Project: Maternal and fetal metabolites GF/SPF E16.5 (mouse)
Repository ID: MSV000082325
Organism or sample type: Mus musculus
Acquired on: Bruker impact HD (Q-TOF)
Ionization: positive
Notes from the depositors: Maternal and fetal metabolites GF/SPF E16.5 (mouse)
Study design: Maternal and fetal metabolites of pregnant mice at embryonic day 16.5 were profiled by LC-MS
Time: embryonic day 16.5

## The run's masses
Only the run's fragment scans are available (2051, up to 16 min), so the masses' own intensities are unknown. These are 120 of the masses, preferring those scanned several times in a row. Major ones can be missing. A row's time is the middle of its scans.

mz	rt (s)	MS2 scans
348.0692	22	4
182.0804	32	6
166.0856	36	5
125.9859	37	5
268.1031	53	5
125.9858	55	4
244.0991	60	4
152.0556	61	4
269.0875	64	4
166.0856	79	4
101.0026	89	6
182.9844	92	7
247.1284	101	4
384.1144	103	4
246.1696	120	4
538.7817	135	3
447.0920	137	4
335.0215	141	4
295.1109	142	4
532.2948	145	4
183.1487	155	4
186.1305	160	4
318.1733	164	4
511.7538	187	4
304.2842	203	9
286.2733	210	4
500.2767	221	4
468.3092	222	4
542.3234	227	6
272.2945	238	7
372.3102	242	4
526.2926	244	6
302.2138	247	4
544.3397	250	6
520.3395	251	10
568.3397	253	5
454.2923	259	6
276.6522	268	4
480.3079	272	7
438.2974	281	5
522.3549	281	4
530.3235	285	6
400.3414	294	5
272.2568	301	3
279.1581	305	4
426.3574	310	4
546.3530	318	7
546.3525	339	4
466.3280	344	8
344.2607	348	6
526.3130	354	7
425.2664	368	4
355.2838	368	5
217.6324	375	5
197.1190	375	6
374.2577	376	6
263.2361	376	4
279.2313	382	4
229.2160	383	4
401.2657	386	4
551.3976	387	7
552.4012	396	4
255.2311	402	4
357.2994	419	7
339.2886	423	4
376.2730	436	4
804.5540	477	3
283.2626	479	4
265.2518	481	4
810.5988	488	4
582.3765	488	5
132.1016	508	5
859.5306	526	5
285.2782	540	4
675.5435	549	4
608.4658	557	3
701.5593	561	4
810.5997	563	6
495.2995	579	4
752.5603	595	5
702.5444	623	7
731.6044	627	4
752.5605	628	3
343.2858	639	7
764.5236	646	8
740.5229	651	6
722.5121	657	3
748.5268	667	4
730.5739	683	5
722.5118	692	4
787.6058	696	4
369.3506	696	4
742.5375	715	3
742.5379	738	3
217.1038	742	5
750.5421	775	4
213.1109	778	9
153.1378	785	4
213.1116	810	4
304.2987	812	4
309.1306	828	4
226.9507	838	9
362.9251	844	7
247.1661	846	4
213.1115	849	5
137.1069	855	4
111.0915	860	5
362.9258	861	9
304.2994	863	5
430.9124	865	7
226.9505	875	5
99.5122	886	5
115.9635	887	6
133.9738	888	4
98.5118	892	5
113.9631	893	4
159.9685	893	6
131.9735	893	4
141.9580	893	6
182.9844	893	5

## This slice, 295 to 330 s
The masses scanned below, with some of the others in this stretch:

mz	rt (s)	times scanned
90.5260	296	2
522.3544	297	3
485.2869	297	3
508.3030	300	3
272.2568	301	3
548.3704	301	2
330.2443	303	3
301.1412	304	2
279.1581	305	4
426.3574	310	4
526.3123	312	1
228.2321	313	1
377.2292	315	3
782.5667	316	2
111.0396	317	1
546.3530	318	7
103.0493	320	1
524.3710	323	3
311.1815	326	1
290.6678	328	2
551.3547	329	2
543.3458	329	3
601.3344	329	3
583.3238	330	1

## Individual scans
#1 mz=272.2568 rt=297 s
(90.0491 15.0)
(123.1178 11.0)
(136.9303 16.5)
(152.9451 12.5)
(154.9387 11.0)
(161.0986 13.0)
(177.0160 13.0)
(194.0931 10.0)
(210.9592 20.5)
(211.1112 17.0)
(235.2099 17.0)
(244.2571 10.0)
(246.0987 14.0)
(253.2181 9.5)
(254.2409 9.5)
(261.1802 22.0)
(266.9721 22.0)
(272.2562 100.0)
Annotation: Best ion formula, uncertain: C16H34NO2+. This scan alone may not settle the call. Some main peaks are unassigned, so the spectrum may be mixed.

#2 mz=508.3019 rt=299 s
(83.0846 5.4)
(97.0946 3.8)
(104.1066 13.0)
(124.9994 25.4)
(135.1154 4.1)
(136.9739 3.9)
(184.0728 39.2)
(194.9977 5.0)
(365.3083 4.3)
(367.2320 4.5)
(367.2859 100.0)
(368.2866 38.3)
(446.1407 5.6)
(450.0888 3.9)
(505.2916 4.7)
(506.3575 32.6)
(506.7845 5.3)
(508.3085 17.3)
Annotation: The ion is C24H47NO8P+. Estimated probability 1.00.
Fragment ions: 83.0846 C6H11+ | 104.1066 C5H14NO+ | 124.9994 C2H6O4P+ | 135.1154 C10H15+ | 184.0728 C5H15NO4P+

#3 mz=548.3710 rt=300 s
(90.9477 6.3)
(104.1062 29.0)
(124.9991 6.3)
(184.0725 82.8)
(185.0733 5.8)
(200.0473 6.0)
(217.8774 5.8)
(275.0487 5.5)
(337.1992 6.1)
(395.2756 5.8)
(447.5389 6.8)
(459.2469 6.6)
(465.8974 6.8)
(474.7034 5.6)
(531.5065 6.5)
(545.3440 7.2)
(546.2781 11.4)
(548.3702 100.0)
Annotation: Level 3: LPC 20:2 | C28H54NO7P | [M+H]+.
Fragment ions: 104.1062 C5H14NO+ | 124.9991 C2H6O4P+ | 184.0725 C5H15NO4P+ | 548.3702 precursor

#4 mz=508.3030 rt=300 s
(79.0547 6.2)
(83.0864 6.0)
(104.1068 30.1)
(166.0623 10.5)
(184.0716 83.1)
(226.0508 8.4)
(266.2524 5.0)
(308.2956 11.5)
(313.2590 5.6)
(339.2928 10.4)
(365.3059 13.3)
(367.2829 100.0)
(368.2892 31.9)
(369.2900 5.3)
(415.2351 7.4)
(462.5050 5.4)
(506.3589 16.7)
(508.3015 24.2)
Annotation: The ion is C24H47NO8P+. Estimated probability 0.93.
Fragment ions: 79.0547 C6H7+ | 83.0864 C6H11+ | 104.1068 C5H14NO+ | 166.0623 C5H13NO3P+ | 184.0716 C5H15NO4P+ | 308.2956 C20H38NO+ | 365.3059 C23H41O3+ | 367.2829 C22H39O4+ | 508.3015 precursor

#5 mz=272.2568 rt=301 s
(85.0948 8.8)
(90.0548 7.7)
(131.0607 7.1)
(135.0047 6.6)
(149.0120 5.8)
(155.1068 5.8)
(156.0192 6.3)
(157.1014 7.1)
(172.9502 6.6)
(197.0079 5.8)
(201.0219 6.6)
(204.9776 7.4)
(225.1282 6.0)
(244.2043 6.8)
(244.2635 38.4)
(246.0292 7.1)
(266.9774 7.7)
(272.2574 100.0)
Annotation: Best ion formula, uncertain: C16H34NO2+.

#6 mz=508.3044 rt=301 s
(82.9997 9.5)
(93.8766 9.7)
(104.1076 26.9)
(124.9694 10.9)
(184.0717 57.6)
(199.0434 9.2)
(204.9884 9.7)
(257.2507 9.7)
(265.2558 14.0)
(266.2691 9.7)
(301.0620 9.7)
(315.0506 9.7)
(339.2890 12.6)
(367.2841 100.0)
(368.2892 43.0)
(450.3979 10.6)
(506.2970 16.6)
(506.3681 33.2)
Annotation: Best ion formula, uncertain: C24H47NO8P+. Estimated probability 0.75. Class: Glycerophospholipids.
Fragment ions: 104.1076 C5H14NO+ | 184.0717 C5H15NO4P+ | 204.9884 C6H6O6P+ | 339.2890 C21H39O3+ | 367.2841 C22H39O4+

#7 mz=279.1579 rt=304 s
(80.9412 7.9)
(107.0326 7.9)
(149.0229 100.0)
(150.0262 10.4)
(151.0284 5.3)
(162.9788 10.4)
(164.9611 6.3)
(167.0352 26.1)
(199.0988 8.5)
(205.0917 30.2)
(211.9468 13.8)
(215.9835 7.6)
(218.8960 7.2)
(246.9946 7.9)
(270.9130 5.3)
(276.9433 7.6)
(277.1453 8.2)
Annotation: Likely formula C16H22O4 ([M+H]+, ion C16H23O4+). Estimated probability 0.86.
Candidates for C16H22O4 [M+H]+, with the chance of each: Diisobutyl phthalate, CC(C)COC(=O)c1ccccc1C(=O)OCC(C)C (5%) | Dibutyl phthalate, CCCCOC(=O)c1ccccc1C(=O)OCCCC (4%) | di-sec-butyl phthalate, CCC(C)OC(=O)c1ccccc1C(=O)OC(C)CC (4%) | not listed (87%)
Fragment ions: 107.0326 C3H7O4+ | 149.0229 C8H5O3+

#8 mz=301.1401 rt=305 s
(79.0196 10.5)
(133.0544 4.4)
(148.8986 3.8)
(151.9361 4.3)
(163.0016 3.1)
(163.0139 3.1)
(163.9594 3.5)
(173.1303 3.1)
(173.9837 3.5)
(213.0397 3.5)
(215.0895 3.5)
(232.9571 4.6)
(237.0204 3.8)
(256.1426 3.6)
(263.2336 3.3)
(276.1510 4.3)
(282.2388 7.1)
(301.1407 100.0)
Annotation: Comes out with scan 7, and the two masses fit one molecule, C16H22O4, as [M+H]+ there and [M+Na]+ here. So this ion is probably C16H22NaO4+.

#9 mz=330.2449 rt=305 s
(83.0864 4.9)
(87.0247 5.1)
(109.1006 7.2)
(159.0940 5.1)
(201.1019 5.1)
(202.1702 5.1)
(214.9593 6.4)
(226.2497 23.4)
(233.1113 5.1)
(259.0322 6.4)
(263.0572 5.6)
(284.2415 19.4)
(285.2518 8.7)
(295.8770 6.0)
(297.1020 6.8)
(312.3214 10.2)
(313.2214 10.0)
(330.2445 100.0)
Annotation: Low-mass fragments fit 109.1006 C8H13+, 83.0864 C6H11+.

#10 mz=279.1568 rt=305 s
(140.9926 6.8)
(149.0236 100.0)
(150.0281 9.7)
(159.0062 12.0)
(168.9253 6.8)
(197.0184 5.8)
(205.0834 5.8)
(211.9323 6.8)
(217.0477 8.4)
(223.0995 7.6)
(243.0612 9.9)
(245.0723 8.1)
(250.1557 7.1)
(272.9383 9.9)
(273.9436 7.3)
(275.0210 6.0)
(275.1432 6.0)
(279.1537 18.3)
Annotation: Likely formula C16H22O4 ([M+H]+, ion C16H23O4+). This scan alone may not settle the call. Estimated probability 0.92.
Fragment ions: 149.0236 C8H5O3+

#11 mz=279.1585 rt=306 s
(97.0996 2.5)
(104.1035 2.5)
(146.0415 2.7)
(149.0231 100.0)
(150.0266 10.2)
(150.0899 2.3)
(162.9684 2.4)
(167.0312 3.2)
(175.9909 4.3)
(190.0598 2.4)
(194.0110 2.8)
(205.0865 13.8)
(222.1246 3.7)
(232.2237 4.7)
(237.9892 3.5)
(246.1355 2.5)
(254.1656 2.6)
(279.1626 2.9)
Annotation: Likely formula C16H22O4 ([M+H]+, ion C16H23O4+). Estimated probability 0.98.
Fragment ions: 149.0231 C8H5O3+ | 205.0865 C12H13O3+ (loss of C4H10O)

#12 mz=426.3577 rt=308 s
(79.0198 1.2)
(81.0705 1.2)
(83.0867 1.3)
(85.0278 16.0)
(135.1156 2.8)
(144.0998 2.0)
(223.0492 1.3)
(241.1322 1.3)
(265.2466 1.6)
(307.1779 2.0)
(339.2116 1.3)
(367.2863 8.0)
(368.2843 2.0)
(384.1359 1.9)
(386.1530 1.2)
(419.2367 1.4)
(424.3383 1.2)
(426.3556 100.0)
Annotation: Level 3: CAR 18:1 | C25H47NO4 | [M+H]+.
Fragment ions: 81.0705 C6H9+ | 85.0278 C4H5O2+ | 135.1156 C10H15+ | 426.3556 precursor

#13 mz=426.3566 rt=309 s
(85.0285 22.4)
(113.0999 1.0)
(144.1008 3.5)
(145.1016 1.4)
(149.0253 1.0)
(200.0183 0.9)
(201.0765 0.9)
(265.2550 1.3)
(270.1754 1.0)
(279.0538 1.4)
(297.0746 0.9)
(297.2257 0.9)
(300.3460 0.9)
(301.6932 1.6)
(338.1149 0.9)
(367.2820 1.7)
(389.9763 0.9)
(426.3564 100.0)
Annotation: CAR 18:1, C25H47NO4, [M+H]+; acylcarnitine by its class-specific fragments.
Fragment ions: 85.0285 C4H5O2+ | 144.1008 C7H14NO2+ | 367.2820 C22H39O4+ (loss of C3H9N) | 426.3564 precursor

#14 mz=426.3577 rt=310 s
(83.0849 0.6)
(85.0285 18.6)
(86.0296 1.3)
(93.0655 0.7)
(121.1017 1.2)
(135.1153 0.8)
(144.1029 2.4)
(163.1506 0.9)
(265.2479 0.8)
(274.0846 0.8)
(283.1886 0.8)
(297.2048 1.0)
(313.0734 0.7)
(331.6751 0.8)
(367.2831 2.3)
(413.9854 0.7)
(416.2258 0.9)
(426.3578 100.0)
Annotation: Level 3: CAR 18:1 | C25H47NO4 | [M+H]+.
Fragment ions: 85.0285 C4H5O2+ | 121.1017 C9H13+ | 135.1153 C10H15+ | 283.1886 C16H27O4+ | 297.2048 C17H29O4+ | 367.2831 C22H39O4+ (loss of C3H9N) | 426.3578 precursor

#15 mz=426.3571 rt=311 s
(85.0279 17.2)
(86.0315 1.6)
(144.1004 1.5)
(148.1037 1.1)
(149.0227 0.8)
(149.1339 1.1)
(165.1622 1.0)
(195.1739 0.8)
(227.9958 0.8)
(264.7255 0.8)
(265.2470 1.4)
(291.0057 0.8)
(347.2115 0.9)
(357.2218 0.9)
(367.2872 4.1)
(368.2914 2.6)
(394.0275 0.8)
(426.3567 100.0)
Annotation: The ion is C25H48NO4+. Estimated probability 0.99. Class: Fatty Acyls.
Fragment ions: 85.0279 C4H5O2+ | 144.1004 C7H14NO2+ | 165.1622 C12H21+ | 195.1739 C13H23O+ | 426.3567 precursor

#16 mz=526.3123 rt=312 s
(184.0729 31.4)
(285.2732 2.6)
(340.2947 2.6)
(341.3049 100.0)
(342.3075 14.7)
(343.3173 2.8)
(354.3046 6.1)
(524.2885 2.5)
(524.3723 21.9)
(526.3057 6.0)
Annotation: Tentatively the lipid LPS 18:0 (C24H48NO9P, [M+H]+). Estimated probability 0.53.
Fragment ions: 184.0729 C5H15NO4P+ | 341.3049 C21H41O3+ | 526.3057 precursor

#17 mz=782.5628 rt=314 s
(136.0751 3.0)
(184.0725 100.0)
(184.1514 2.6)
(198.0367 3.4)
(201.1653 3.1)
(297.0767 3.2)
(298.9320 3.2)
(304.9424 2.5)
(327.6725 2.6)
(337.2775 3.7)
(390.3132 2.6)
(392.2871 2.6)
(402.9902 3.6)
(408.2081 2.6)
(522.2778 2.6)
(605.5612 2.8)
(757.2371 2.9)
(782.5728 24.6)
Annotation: Best ion formula, uncertain: C44H81NO8P+. Estimated probability 0.61.
Fragment ions: 184.0725 C5H15NO4P+ | 782.5728 precursor

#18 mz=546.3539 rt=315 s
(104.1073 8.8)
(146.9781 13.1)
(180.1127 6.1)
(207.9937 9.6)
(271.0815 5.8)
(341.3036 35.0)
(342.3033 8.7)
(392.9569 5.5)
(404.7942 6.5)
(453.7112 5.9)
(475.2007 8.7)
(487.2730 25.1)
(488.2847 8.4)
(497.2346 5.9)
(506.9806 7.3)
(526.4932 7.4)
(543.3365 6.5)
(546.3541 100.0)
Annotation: Tentatively the lipid LPC 18:0 or its isomer PC O-18:0 (C26H54NO7P, [M+Na]+).

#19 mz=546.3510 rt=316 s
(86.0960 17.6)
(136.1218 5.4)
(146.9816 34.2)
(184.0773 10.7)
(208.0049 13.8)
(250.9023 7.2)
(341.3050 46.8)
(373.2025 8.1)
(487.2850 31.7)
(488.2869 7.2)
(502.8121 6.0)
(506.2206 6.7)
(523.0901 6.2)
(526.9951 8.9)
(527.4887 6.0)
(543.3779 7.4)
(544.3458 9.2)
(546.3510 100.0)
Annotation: Tentatively the lipid LPC 18:0 or its isomer PC O-18:0 (C26H54NO7P, [M+Na]+).

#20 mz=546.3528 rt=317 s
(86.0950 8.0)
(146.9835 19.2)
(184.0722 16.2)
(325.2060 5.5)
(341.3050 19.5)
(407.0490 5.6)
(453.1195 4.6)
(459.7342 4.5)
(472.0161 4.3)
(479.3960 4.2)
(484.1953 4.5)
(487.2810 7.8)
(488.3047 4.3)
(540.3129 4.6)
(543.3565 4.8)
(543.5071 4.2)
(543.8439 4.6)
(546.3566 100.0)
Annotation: Mass differences fit C3H9N to 487.2810. Low-mass fragments fit 86.0950 C5H12N+. Candidate ion formulas, none certain: C26H54NNaO7P+, score 0.19.

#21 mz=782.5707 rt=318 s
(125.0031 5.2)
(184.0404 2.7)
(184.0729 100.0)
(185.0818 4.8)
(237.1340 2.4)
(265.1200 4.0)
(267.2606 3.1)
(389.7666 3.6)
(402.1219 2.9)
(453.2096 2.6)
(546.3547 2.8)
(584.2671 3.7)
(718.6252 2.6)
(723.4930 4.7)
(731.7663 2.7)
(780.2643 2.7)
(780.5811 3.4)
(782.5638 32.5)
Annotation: Likely formula C44H80NO8P ([M+H]+, ion C44H81NO8P+). Estimated probability 0.87. Class: Glycerophospholipids.
Fragment ions: 184.0729 C5H15NO4P+ | 723.4930 C41H72O8P+ (loss of C3H9N) | 782.5638 precursor

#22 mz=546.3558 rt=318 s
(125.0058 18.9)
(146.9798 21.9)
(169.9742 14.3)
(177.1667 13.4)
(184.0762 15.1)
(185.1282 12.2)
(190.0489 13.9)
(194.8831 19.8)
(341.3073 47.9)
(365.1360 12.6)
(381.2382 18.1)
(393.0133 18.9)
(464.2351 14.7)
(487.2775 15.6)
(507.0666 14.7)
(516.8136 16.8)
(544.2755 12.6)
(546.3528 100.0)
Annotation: Best ion formula, uncertain: C26H54NNaO7P+. This scan alone may not settle the call.

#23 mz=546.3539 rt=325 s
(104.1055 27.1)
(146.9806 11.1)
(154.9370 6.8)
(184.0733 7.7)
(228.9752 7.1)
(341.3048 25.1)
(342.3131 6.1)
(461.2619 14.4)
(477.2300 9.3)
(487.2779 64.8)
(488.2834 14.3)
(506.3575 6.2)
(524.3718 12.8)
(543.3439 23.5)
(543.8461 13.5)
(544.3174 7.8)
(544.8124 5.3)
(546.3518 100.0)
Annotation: Likely the lipid LPC 18:0 (C26H54NO7P, [M+Na]+). Estimated probability 0.81.
Fragment ions: 104.1055 C5H14NO+ | 146.9806 C2H5NaO4P+ | 154.9370 CO7P+ | 341.3048 C21H41O3+ | 461.2619 C21H43NaO7P+ (loss of C5H11N) | 487.2779 C23H45NaO7P+ (loss of C3H9N) | 546.3518 precursor

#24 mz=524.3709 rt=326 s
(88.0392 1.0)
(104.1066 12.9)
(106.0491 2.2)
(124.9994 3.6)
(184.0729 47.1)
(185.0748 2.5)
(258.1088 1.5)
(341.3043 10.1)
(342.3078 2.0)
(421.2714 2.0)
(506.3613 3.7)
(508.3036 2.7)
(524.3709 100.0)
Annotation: Elutes with scan 23, and the two masses fit one molecule, C26H54NO7P, as [M+Na]+ there and [M+H]+ here. Fragments are those of a lysophosphatidylcholine. Mass fits LPC 18:0, C26H54NO7P, as [M+H]+.
Fragment ions: 104.1066 C5H14NO+ | 106.0491 C3H8NO3+ | 124.9994 C2H6O4P+ | 184.0729 C5H15NO4P+ | 341.3043 C21H41O3+ | 421.2714 C21H42O6P+ | 506.3613 C26H53NO6P+ (loss of H2O) | 524.3709 precursor

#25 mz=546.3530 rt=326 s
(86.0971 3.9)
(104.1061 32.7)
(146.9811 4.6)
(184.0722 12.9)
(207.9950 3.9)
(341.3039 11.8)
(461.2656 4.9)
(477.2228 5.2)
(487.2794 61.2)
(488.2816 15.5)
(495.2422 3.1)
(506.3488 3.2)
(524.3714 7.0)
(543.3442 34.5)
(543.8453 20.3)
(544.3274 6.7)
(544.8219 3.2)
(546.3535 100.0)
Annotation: Likely the lipid LPC 18:0 (C26H54NO7P, [M+Na]+). Estimated probability 0.83.
Fragment ions: 86.0971 C5H12N+ | 104.1061 C5H14NO+ | 146.9811 C2H5NaO4P+ | 341.3039 C21H41O3+ | 487.2794 C23H45NaO7P+ (loss of C3H9N) | 546.3535 precursor

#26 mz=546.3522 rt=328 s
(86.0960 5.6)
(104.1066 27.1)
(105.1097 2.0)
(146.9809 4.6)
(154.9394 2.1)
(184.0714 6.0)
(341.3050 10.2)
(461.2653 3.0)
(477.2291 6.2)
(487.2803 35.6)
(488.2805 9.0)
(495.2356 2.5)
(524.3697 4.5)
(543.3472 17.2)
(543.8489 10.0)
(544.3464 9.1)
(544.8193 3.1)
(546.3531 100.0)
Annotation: Likely the lipid LPC 18:0 (C26H54NO7P, [M+Na]+). Estimated probability 0.83.
Fragment ions: 86.0960 C5H12N+ | 104.1066 C5H14NO+ | 146.9809 C2H5NaO4P+ | 341.3050 C21H41O3+ | 487.2803 C23H45NaO7P+ (loss of C3H9N) | 546.3531 precursor

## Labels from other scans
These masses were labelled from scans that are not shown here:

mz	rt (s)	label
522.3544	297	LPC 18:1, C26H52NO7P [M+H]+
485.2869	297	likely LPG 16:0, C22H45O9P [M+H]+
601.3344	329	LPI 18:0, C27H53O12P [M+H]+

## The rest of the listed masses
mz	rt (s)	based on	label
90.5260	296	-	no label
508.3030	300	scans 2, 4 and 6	C24H47NO8P+
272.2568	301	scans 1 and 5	tentatively C16H34NO2+ (the spectrum may be mixed)
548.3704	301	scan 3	LPC 20:2, C28H54NO7P [M+H]+
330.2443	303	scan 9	no label
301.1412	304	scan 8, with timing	probably [M+Na]+ of the molecule that gives 279.1581 (C16H22O4)
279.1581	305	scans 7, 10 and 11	probably C16H22O4 [M+H]+
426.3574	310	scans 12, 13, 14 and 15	CAR 18:1, C25H47NO4 [M+H]+
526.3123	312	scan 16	tentatively LPS 18:0, C24H48NO9P [M+H]+
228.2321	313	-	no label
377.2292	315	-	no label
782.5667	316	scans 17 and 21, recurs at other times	probably C44H80NO8P [M+H]+ (perhaps background, or a peak's tail)
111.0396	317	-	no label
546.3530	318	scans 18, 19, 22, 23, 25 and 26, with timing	probably [M+Na]+ of the molecule that gives 524.3710 (LPC 18:0)
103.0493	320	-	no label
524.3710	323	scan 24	LPC 18:0, C26H54NO7P [M+H]+
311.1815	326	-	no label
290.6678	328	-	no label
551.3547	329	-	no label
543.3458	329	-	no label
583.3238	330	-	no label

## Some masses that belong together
- At 305 s, 2 masses probably come from one molecule, C16H22O4: 279.1581 [M+H]+ and 301.1412 [M+Na]+.
- At 323 s, 2 masses probably come from one molecule, LPC 18:0 (C26H54NO7P): 524.3710 [M+H]+ and 546.3530 [M+Na]+.